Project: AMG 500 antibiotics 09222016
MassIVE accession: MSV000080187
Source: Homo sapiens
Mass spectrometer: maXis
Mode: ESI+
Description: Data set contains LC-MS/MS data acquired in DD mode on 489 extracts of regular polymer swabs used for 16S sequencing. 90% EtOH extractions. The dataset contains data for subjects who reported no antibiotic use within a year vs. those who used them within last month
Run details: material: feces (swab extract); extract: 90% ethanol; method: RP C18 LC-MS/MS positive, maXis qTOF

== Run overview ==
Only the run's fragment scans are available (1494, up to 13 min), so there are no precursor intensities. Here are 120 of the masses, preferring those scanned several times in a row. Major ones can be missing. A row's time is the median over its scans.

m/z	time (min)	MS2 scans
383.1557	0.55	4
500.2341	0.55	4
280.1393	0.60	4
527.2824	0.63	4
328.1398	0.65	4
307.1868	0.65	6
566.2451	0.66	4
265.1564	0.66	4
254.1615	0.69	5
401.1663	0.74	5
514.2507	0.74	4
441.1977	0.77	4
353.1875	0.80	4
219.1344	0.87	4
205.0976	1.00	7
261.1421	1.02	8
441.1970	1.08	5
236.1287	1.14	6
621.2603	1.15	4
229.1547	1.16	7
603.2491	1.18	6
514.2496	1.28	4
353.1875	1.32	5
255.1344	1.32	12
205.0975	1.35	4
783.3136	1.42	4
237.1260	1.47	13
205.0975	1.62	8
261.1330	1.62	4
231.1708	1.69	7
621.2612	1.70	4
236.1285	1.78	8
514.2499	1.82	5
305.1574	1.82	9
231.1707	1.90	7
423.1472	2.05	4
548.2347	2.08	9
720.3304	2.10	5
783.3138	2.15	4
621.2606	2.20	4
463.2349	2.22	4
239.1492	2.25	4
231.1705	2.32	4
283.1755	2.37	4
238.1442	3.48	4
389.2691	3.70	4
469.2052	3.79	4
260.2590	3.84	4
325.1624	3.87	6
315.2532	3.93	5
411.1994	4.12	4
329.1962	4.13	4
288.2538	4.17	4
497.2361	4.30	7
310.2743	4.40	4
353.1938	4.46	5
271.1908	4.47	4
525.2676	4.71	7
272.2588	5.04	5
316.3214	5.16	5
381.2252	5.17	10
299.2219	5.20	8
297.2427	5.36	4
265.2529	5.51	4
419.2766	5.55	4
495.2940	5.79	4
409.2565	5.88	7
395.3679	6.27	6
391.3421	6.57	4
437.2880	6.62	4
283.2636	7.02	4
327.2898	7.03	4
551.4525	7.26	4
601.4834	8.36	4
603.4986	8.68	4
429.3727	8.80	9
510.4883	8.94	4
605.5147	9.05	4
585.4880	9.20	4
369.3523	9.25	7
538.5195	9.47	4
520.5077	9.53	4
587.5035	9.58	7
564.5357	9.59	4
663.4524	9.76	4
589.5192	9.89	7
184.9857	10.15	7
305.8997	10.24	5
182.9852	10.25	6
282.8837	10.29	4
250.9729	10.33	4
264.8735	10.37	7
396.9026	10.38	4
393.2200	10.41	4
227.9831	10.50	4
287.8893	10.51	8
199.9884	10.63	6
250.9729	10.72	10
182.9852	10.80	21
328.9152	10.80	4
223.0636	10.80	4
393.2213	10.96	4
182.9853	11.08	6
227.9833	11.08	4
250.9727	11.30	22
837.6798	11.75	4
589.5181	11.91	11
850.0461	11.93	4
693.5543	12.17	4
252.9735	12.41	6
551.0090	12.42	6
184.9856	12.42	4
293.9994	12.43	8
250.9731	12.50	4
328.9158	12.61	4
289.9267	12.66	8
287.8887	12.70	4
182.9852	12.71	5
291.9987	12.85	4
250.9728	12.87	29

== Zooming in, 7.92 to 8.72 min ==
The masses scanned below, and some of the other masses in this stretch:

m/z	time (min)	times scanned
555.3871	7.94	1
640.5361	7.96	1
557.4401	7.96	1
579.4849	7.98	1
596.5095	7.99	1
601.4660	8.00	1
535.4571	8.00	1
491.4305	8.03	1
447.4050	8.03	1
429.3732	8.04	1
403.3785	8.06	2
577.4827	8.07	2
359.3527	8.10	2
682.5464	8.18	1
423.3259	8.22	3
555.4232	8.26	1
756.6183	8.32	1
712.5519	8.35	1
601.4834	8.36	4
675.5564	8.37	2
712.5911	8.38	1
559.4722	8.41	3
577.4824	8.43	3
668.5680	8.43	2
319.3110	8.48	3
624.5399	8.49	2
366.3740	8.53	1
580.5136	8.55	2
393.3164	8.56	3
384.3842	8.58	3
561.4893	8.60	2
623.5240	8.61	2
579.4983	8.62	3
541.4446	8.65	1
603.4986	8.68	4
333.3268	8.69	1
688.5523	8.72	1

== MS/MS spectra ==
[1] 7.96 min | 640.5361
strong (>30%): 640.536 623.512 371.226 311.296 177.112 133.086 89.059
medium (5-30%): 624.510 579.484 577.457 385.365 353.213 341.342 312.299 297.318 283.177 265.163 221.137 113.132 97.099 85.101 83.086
Composition C34H74NO9+; not identified further. Estimated probability 0.98.
Peak formulas, by exact mass: 85.101: C6H13+; 113.132: C8H17+; 265.163: C12H25O6+; 341.342: C22H45O2+; 371.226: C16H35O9+; 640.536: C34H74NO9+ (precursor)

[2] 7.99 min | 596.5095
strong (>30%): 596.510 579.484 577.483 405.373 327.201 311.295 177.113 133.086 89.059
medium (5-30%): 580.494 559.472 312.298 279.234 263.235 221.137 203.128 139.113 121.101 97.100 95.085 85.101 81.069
Ion C32H70NO8+, likely [M+NH4]+ of C32H66O8; structure open.

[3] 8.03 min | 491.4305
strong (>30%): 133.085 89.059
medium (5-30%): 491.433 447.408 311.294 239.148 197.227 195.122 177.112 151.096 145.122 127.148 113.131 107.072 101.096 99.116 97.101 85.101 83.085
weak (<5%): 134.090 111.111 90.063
Ion C28H59O6+, likely [M+H]+ of C28H58O6; structure open. Estimated probability 0.95.
Peak formulas, by exact mass: 83.085: C6H11+; 85.101: C6H13+; 97.101: C7H13+; 99.116: C7H15+; 101.096: C6H13O+; 127.148: C9H19+; 145.122: C8H17O2+; 151.096: C6H15O4+; 195.122: C8H19O5+; 197.227: C14H29+; 239.148: C10H23O6+; 491.433: C28H59O6+ (precursor)

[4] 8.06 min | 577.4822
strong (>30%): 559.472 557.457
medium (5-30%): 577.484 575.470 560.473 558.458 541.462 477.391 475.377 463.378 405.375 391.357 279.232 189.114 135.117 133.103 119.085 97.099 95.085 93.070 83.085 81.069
Best ion formula, uncertain: C36H65O5+. Estimated probability 0.78.
Peak formulas, by exact mass: 81.069: C6H9+; 83.085: C6H11+; 93.070: C7H9+; 95.085: C7H11+; 119.085: C9H11+; 135.117: C10H15+; 279.232: C18H31O2+; 463.378: C29H51O4+; 475.377: C30H51O4+; 541.462: C36H61O3+ loss of 2 H2O; 559.472: C36H63O4+ loss of H2O; 577.484: C36H65O5+ (precursor)

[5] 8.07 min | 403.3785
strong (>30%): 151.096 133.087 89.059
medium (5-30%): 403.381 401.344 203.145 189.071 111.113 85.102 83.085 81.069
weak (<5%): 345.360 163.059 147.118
Ion C24H51O4+, likely [M+H]+ of C24H50O4; structure open. This scan alone may not settle the call. Estimated probability 0.85.
Ranked candidates for C24H50O4 [M+H]+: 2-[2-(2-octadecoxyethoxy)ethoxy]ethanol, CCCCCCCCCCCCCCCCCCOCCOCCOCCO, p=31%; not listed, p=69%
Peak formulas, by exact mass: 83.085: C6H11+; 85.102: C6H13+; 151.096: C6H15O4+; 403.381: C24H51O4+ (precursor)

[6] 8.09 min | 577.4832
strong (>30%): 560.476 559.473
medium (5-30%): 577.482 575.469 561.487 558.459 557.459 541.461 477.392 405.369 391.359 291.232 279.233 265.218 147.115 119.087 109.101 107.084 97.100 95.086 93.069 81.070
Best ion formula, uncertain: C36H65O5+.

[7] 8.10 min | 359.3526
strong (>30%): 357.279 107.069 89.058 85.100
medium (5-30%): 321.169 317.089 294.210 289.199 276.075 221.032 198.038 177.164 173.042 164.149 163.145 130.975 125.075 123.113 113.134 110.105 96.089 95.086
Composition C22H47O3+; not identified further. This scan alone may not settle the call.

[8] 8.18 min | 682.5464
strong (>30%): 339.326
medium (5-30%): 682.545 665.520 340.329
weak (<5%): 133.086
Ion C36H76NO10+, likely [M+NH4]+ of C36H72O10; structure open.

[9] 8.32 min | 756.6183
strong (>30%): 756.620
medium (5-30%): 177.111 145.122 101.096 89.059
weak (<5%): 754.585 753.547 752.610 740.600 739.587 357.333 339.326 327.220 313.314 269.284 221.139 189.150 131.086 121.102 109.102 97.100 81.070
Low-mass fragments fit 145.122 C8H17O2+, 89.059 C4H9O2+, 81.070 C6H9+. Often a marker: 89.059 (polyethylene glycol unit); isomers are possible.

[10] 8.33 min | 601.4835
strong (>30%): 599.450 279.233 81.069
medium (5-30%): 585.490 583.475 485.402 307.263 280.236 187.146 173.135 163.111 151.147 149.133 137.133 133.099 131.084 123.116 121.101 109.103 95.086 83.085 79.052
Best ion formula, uncertain: C38H65O5+.

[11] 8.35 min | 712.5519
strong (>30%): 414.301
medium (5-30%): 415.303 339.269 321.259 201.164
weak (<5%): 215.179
Composition C44H74NO6+; not identified further.

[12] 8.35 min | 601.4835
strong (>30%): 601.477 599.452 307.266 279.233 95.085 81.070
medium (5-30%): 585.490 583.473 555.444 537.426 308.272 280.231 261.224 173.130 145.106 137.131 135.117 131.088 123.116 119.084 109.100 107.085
Best ion formula, uncertain: C38H65O5+. This scan alone may not settle the call.

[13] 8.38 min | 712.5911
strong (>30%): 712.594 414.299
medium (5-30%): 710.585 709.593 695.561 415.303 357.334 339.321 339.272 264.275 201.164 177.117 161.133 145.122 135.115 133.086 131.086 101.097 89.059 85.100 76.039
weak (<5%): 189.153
Low-mass fragments fit 145.122 C8H17O2+, 133.086 C6H13O3+, 76.039 C2H6NO2+. Often a marker: 133.086 (polyethylene glycol unit); isomers are possible.

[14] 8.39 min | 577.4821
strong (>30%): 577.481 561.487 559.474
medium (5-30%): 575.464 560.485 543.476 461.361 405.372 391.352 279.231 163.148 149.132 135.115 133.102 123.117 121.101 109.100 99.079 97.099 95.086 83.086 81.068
Best ion formula, uncertain: C36H65O5+.

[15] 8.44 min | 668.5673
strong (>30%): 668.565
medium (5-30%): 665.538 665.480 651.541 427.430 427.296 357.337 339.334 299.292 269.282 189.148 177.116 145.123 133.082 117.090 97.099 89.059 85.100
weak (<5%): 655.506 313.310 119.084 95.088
Low-mass fragments fit 89.059 C4H9O2+. Often a marker: 89.059 (polyethylene glycol unit); isomers are possible.

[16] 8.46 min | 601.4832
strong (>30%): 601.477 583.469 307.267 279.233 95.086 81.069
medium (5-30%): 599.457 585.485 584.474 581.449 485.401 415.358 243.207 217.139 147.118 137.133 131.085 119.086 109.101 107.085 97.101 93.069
Best ion formula, uncertain: C38H65O5+.

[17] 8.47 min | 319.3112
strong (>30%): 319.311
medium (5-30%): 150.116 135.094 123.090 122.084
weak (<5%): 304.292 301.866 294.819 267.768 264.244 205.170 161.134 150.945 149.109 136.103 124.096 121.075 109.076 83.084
Composition C21H39N2+; not identified further. This scan alone may not settle the call.

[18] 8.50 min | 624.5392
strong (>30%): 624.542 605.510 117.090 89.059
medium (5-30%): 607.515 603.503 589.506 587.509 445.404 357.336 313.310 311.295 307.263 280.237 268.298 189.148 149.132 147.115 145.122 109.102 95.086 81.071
Low-mass fragments fit 149.132 C11H17+, 145.122 C8H17O2+, 95.086 C7H11+, 89.059 C4H9O2+. Often a marker: 89.059 (polyethylene glycol unit); isomers are possible.

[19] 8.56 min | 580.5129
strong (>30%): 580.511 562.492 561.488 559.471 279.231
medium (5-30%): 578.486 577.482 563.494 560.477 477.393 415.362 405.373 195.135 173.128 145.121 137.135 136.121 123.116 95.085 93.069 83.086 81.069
Low-mass fragments fit 173.128 C8H17N2O2+, 95.085 C7H11+, 93.069 C7H9+.

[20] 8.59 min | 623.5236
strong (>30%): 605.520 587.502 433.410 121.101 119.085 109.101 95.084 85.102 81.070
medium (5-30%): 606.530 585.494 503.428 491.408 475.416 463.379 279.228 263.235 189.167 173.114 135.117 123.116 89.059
Best ion formula, uncertain: C38H71O6+. This scan alone may not settle the call.

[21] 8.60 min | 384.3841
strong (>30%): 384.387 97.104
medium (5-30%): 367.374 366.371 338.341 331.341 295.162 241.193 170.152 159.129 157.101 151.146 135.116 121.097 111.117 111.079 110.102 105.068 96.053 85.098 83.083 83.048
Precursor loses H2O to 366.371, C2H6O to 338.341. Low-mass fragments fit 135.116 C10H15+, 121.097 C4H13N2O2+.

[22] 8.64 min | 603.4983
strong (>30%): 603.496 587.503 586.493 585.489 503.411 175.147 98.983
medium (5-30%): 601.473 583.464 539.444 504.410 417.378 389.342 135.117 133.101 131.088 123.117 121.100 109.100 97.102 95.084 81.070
Composition C38H67O5+; not identified further. This scan alone may not settle the call.

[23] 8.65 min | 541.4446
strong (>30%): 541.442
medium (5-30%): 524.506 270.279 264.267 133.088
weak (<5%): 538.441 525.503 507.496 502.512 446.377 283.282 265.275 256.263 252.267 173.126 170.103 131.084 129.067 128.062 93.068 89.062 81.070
Low-mass fragments fit 81.070 C6H9+.

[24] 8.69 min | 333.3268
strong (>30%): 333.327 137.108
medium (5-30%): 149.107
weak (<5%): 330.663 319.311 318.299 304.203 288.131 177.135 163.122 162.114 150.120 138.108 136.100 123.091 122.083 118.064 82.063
Best ion formula, uncertain: C22H41N2+. Estimated probability 0.55.
Peak formulas, by exact mass: 118.064: C8H8N+; 123.091: C7H11N2+; 136.100: C8H12N2+•; 137.108: C8H13N2+; 149.107: C9H13N2+; 163.122: C10H15N2+; 319.311: C21H39N2+ loss of CH2; 333.327: C22H41N2+ (precursor)

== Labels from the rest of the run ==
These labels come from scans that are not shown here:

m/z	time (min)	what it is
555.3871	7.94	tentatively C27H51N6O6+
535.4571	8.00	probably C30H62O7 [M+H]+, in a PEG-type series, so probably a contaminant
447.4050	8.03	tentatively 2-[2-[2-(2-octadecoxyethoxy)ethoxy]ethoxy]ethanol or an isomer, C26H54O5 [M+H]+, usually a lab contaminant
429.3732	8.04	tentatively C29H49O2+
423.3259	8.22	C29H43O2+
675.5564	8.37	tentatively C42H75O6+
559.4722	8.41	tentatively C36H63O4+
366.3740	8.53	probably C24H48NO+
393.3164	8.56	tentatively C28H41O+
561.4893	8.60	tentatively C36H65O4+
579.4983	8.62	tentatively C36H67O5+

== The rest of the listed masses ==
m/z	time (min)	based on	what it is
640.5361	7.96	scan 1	C34H74NO9+
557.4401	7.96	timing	probably [M+Na]+ of the molecule that gives 535.4571 (C30H62O7), in a PEG-type series, so probably a contaminant
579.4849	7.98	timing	probably [M+H]+ of the molecule that gives 596.5095 (C32H66O8)
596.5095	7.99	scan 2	probably C32H66O8 [M+NH4]+
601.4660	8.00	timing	probably [M+Na]+ of the molecule that gives 596.5095 (C32H66O8)
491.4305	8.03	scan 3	probably C28H58O6 [M+H]+, in a PEG-type series, so probably a contaminant
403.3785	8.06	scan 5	probably C24H50O4 [M+H]+, in a PEG-type series, so probably a contaminant
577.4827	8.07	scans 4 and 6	tentatively C36H65O5+
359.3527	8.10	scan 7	probably C22H47O3+, in a PEG-type series, so probably a contaminant
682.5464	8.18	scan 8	probably C36H72O10 [M+NH4]+
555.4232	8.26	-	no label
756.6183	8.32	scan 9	no label
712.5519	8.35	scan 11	probably C44H74NO6+
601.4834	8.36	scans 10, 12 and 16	tentatively C38H65O5+
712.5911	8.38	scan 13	no label
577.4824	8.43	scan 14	tentatively C36H65O5+
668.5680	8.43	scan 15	no label
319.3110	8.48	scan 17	probably C21H39N2+
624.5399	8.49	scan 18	no label
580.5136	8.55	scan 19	no label
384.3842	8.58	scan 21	no label
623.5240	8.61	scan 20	tentatively C38H71O6+
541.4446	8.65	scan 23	no label
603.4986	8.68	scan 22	probably C38H67O5+
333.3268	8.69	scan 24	tentatively C22H41N2+
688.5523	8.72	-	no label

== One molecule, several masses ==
- At 7.99 min, 3 masses probably come from one molecule, C32H66O8: 596.5095 [M+NH4]+, 579.4849 [M+H]+ and 601.4660 [M+Na]+.
- At 8.00 min, 2 masses probably come from one molecule, C30H62O7, in a PEG-type series, so probably a contaminant: 535.4571 [M+H]+ and 557.4401 [M+Na]+.